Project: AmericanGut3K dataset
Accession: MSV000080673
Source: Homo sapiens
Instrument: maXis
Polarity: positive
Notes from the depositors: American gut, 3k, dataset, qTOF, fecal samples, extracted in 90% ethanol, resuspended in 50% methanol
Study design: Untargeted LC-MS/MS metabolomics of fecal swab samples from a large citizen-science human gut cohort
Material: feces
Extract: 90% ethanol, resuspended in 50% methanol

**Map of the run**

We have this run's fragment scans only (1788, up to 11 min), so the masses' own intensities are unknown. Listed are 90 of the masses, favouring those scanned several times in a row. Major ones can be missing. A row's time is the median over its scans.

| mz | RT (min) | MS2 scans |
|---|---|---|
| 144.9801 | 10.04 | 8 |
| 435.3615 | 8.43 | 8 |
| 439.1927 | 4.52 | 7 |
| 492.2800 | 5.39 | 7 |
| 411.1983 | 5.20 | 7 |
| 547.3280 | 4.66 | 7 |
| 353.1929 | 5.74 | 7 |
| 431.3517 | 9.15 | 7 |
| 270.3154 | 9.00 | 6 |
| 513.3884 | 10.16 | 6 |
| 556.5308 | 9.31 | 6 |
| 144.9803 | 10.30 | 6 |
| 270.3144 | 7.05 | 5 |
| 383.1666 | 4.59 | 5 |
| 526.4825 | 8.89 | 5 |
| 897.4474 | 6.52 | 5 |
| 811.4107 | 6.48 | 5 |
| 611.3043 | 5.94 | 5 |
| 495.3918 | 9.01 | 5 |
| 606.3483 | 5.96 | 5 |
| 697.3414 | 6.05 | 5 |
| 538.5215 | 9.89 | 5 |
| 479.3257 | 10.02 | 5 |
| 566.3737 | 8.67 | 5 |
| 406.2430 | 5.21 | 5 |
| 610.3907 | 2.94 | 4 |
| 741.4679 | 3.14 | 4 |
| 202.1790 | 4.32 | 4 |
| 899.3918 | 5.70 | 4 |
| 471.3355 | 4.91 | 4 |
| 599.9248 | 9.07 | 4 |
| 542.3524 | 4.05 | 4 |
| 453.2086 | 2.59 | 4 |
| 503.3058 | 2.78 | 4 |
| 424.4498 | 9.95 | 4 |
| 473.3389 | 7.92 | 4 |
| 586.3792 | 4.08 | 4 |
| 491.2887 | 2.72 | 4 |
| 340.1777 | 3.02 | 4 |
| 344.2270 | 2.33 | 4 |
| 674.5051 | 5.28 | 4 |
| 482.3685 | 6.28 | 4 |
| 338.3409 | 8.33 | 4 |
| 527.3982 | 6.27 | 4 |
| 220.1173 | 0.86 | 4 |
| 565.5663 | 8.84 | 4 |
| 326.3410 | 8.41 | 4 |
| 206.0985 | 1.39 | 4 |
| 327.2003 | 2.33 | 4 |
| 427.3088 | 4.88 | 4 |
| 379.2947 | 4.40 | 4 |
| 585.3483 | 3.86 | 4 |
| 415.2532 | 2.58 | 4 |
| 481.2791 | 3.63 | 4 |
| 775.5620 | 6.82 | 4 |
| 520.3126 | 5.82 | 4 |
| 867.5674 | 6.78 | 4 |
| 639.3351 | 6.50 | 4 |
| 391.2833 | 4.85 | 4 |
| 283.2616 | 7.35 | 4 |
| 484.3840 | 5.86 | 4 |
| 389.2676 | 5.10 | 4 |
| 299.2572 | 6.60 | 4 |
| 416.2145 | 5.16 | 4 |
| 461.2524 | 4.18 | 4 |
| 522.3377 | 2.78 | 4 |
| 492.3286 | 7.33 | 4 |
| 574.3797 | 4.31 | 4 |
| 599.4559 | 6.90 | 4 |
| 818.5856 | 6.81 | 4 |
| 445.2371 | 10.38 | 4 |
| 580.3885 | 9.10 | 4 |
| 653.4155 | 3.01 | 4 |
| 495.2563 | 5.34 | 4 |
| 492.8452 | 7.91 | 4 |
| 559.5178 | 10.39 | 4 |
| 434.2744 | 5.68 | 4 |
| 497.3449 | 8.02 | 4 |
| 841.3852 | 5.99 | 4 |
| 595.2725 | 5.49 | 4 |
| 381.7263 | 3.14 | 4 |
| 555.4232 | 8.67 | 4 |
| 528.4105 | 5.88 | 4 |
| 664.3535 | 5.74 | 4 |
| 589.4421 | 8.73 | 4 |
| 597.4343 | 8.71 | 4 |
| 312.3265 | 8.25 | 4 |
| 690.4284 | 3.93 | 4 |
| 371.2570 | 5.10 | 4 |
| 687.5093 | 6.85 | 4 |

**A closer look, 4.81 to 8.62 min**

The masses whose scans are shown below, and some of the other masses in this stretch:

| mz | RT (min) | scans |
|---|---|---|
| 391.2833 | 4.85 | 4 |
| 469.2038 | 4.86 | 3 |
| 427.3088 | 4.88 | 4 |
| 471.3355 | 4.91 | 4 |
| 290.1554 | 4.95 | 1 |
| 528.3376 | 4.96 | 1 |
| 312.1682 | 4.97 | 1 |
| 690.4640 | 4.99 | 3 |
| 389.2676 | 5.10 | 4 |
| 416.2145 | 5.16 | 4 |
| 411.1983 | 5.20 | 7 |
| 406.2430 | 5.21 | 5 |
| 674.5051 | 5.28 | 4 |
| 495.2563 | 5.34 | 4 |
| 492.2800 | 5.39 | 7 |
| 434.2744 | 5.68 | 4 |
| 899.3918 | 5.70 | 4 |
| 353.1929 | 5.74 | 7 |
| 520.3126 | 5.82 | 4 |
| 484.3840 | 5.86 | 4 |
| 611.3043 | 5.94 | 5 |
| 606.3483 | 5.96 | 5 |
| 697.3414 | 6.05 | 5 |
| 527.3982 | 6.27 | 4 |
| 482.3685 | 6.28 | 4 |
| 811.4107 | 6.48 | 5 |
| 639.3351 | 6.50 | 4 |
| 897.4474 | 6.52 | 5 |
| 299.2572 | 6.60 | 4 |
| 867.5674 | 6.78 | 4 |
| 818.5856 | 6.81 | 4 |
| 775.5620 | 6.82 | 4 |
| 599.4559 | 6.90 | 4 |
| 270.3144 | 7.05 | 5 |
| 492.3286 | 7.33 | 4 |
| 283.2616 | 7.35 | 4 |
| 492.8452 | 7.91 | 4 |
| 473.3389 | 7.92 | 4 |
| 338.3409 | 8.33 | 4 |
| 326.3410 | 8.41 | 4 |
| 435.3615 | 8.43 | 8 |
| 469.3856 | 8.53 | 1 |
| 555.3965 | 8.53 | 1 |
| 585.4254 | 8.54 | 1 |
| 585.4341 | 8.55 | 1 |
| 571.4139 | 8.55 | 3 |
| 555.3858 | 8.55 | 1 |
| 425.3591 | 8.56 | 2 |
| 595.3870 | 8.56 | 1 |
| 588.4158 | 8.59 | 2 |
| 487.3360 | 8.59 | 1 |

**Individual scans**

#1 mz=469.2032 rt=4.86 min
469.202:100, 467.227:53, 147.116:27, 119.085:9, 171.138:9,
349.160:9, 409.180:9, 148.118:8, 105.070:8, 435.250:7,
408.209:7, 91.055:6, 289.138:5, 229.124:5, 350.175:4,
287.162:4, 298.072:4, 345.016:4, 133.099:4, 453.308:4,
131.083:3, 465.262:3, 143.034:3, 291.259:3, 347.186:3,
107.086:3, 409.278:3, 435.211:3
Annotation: Mass differences fit C2H4O2 to 409.180, C6H12O6 to 289.138. Best ion formula, uncertain: C21H34NaO10+. This scan alone may not settle the call.

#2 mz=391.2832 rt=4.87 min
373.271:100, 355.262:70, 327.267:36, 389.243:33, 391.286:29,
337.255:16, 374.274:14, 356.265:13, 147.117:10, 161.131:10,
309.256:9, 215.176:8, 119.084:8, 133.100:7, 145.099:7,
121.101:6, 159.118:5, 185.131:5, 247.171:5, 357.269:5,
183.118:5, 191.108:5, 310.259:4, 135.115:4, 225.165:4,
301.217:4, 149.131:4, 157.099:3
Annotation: Mass differences fit H2O to 373.271, 2 H2O to 355.262, CH2O2 + H2O to 327.267. Tentatively 12-Ketolithocholic acid, CC(CCC(=O)O)C1CCC2C3CCC4CC(O)CCC4(C)C3CC(=O)C12C or a related isomer (C24H38O4, [M+H]+). Confidence 0.53. Likely class: Steroids and steroid derivatives.
Candidates for C24H38O4 [M+H]+, with the chance of each: 0.12 12-Ketolithocholic acid, CC(CCC(=O)O)C1CCC2C3CCC4CC(O)CCC4(C)C3CC(=O)C12C; 0.08 3beta-Hydroxy-11-oxo-5beta-cholan-24-oic Acid, CC(CCC(=O)O)C1CCC2C3CCC4CC(O)CCC4(C)C3C(=O)CC12C; 0.04 CC(CCC(=O)O)C1CCC2C3CCC4CCCCC4(C)C3C(=O)C(O)C12C; 0.04 3a,7k-chenodeoxy-cholic-acid, CC(CCC(=O)O)C1CCC2C3C(=O)CC4CC(O)CCC4(C)C3CCC12C; 0.72 something else

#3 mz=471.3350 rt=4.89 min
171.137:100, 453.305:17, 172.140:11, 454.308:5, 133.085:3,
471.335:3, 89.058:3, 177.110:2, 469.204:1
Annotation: Formula candidates: C27H43N4O3+, score 0.12.

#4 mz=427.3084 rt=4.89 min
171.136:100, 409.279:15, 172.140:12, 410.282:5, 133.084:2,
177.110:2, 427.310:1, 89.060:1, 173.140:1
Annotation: Formula candidates: C25H39N4O2+, score 0.25.

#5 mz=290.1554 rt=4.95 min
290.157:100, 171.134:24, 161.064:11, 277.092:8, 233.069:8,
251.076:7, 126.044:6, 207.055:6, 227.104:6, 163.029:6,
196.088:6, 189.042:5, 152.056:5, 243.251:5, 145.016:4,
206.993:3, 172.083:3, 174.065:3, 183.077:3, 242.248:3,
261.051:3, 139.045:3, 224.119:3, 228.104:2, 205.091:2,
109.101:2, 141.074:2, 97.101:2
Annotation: Fragments with one fitting formula: 109.101 C8H13+, 97.101 C7H13+.

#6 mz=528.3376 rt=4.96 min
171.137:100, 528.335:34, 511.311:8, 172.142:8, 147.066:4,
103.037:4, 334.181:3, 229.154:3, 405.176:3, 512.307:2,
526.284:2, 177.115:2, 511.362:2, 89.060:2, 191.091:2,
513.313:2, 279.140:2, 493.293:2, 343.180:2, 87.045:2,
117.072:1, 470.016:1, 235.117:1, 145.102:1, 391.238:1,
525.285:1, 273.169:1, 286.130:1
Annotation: Tentatively CCCCCCCC(=O)OCCOCCOCCOCCOCCOCCOCCOCC(=O)O (C24H46O11, [M+NH4]+). Confidence 0.59. Likely class: Carboxylic acids and derivatives.
Candidates for C24H46O11 [M+NH4]+, with the chance of each: 0.59 CCCCCCCC(=O)OCCOCCOCCOCCOCCOCCOCCOCC(=O)O; 0.06 CCCCC(CC)C(=O)OCCOCCOCCOCCOCCOCCOCCOCC(=O)O; 0.35 something else

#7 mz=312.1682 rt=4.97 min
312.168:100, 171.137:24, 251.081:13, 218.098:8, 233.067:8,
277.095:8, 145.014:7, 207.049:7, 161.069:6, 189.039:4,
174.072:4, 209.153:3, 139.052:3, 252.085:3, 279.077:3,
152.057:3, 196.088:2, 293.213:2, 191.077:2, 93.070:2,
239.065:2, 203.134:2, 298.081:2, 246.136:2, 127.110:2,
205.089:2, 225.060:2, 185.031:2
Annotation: Fragments with one fitting formula: 93.070 C7H9+.

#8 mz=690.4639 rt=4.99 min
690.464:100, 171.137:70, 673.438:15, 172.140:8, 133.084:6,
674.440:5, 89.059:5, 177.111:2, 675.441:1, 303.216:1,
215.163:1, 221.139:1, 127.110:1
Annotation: Mass differences fit NH3 to 673.438. Likely CCCCCCCC(=O)OCCOCCOCCOCCOCCOCCOCCOCCOCCOCCOCCOCCO (C32H64O14, [M+NH4]+). Confidence 0.78. Likely class: Fatty Acyls.
Candidates for C32H64O14 [M+NH4]+, with the chance of each: 0.78 CCCCCCCC(=O)OCCOCCOCCOCCOCCOCCOCCOCCOCCOCCOCCOCCO; 0.22 something else

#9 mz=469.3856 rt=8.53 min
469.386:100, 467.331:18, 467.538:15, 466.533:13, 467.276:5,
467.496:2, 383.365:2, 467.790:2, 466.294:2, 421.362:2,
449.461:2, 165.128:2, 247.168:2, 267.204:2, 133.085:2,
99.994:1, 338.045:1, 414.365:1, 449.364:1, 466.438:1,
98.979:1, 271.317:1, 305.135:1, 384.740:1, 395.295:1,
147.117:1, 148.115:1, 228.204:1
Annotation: Best ion formula, uncertain: C26H54NaO5+. This ion alone may not settle the call.

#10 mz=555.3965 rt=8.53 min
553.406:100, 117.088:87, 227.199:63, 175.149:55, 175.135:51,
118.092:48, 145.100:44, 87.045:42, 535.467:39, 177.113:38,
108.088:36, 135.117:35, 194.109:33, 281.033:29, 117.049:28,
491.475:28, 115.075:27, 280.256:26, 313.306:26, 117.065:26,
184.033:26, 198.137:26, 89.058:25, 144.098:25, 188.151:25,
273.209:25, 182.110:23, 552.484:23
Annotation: Fragments with one fitting formula: 135.117 C10H15+, 117.065 C4H9N2O2+, 115.075 C6H11O2+, 87.045 C4H7O2+.

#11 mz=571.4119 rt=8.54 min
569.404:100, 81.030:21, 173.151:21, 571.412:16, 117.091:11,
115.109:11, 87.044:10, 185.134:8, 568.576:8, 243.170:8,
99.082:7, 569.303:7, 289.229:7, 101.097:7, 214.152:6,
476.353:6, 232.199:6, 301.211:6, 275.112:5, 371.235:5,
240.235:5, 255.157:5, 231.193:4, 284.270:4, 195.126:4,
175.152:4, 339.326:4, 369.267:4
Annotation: Fragments with one fitting formula: 101.097 C6H13O+, 87.044 C4H7O2+.

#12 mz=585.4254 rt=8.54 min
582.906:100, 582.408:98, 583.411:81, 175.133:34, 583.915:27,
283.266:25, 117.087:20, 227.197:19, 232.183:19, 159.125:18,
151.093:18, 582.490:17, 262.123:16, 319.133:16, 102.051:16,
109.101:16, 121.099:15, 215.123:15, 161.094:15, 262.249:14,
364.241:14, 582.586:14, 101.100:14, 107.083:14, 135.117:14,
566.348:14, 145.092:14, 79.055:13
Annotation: Fragments with one fitting formula: 135.117 C10H15+, 109.101 C8H13+, 79.055 C6H7+.

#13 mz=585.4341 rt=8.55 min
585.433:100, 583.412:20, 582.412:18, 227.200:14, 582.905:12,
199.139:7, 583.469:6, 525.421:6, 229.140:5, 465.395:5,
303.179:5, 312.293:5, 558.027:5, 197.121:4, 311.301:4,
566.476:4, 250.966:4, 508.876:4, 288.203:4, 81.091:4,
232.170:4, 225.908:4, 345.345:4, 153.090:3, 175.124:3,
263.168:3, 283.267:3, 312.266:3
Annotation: Best ion formula, uncertain: C33H61O8+. This scan alone may not settle the call.

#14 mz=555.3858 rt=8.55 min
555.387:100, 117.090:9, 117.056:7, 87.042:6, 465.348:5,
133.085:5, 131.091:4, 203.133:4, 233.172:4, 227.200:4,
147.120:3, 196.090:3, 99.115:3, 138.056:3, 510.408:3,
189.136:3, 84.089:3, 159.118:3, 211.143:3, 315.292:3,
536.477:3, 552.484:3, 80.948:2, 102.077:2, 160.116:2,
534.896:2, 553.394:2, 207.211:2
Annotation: Ion formula C29H56NaO8+; adduct and structure open. This ion alone may not settle the call.

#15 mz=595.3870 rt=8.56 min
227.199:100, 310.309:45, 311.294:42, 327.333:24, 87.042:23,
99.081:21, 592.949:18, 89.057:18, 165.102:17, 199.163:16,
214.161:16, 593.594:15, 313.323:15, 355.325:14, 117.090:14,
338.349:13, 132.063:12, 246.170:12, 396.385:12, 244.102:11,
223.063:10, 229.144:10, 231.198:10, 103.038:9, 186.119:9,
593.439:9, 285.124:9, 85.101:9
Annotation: Fragments with one fitting formula: 103.038 C4H7O3+, 99.081 C6H11O+, 85.101 C6H13+.

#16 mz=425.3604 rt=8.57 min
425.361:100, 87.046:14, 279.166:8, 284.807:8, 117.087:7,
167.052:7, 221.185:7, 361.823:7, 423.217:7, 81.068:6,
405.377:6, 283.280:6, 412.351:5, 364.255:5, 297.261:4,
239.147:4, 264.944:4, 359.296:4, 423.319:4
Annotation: Best ion formula, uncertain: C26H49O4+. This scan alone may not settle the call.

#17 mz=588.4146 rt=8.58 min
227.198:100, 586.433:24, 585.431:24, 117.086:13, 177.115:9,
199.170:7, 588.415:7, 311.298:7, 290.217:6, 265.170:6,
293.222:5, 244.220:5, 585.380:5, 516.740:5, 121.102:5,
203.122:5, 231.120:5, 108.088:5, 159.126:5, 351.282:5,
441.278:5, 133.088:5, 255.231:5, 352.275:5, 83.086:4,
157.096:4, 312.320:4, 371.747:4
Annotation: Best ion formula, uncertain: C31H58NO9+. This scan alone may not settle the call. Some main peaks are unassigned, so the spectrum may be mixed.

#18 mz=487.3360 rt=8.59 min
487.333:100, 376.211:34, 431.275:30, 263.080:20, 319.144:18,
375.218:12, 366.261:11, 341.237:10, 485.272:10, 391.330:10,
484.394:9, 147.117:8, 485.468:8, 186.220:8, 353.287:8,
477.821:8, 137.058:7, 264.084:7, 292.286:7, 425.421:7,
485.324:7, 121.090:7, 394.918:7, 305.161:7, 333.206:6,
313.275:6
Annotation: Ion formula C30H48O3P+; adduct and structure open. This scan alone may not settle the call.

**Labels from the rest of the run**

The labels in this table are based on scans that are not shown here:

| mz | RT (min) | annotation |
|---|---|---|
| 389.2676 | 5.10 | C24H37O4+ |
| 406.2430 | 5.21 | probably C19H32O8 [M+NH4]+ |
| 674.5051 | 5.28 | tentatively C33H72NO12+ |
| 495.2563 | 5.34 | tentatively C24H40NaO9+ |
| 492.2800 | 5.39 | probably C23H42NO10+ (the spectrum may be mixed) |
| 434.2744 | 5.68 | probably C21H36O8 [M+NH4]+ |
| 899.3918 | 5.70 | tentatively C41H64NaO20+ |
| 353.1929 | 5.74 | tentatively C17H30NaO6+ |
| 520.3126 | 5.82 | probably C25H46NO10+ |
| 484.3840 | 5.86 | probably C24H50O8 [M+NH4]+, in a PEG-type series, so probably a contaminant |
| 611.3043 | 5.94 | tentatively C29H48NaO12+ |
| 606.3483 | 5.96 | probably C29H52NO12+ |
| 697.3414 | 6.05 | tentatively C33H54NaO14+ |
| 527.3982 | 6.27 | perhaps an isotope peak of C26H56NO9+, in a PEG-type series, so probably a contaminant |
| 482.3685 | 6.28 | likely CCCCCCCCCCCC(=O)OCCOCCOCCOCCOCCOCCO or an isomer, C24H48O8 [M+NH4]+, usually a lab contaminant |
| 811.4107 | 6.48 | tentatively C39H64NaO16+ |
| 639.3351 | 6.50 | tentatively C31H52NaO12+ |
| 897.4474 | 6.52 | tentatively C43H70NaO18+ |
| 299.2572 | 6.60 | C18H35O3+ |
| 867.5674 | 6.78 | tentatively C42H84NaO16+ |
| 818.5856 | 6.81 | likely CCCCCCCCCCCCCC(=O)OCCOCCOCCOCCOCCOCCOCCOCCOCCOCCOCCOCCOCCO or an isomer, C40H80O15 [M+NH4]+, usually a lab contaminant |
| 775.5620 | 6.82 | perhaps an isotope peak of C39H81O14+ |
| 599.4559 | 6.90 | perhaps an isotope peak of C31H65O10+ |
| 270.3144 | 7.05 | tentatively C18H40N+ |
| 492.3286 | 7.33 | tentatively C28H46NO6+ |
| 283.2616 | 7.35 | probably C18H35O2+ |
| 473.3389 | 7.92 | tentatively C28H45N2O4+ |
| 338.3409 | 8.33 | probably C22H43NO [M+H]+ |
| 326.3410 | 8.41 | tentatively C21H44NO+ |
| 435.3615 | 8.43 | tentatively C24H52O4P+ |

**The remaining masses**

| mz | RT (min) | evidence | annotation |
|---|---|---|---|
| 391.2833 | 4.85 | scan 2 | tentatively 12-Ketolithocholic acid or an isomer, C24H38O4 [M+H]+ |
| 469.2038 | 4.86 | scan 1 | tentatively C21H34NaO10+ |
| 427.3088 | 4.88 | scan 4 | unknown |
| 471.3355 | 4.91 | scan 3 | unknown |
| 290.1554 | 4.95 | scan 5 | unknown |
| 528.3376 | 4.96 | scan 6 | tentatively CCCCCCCC(=O)OCCOCCOCCOCCOCCOCCOCCOCC(=O)O, C24H46O11 [M+NH4]+, usually a lab contaminant |
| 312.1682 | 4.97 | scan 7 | unknown |
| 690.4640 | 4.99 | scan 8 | likely CCCCCCCC(=O)OCCOCCOCCOCCOCCOCCOCCOCCOCCOCCOCCOCCO, C32H64O14 [M+NH4]+, usually a lab contaminant |
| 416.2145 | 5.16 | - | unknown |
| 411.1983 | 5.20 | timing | probably [M+Na]+ of the molecule that gives 406.2430 (C19H32O8) |
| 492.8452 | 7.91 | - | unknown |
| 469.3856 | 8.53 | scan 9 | tentatively C26H54NaO5+ |
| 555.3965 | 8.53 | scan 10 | unknown |
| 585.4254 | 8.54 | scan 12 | unknown |
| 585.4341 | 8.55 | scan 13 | tentatively C33H61O8+ |
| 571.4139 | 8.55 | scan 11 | unknown |
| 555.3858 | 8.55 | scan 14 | probably C29H56NaO8+ |
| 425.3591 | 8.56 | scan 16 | tentatively C26H49O4+ |
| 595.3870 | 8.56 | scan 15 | unknown |
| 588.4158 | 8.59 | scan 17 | tentatively C31H58NO9+ (the spectrum may be mixed) |
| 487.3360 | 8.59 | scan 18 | probably C30H48O3P+ |

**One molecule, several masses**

- At 5.21 min, 2 masses probably come from one molecule, C19H32O8: 406.2430 [M+NH4]+ and 411.1983 [M+Na]+.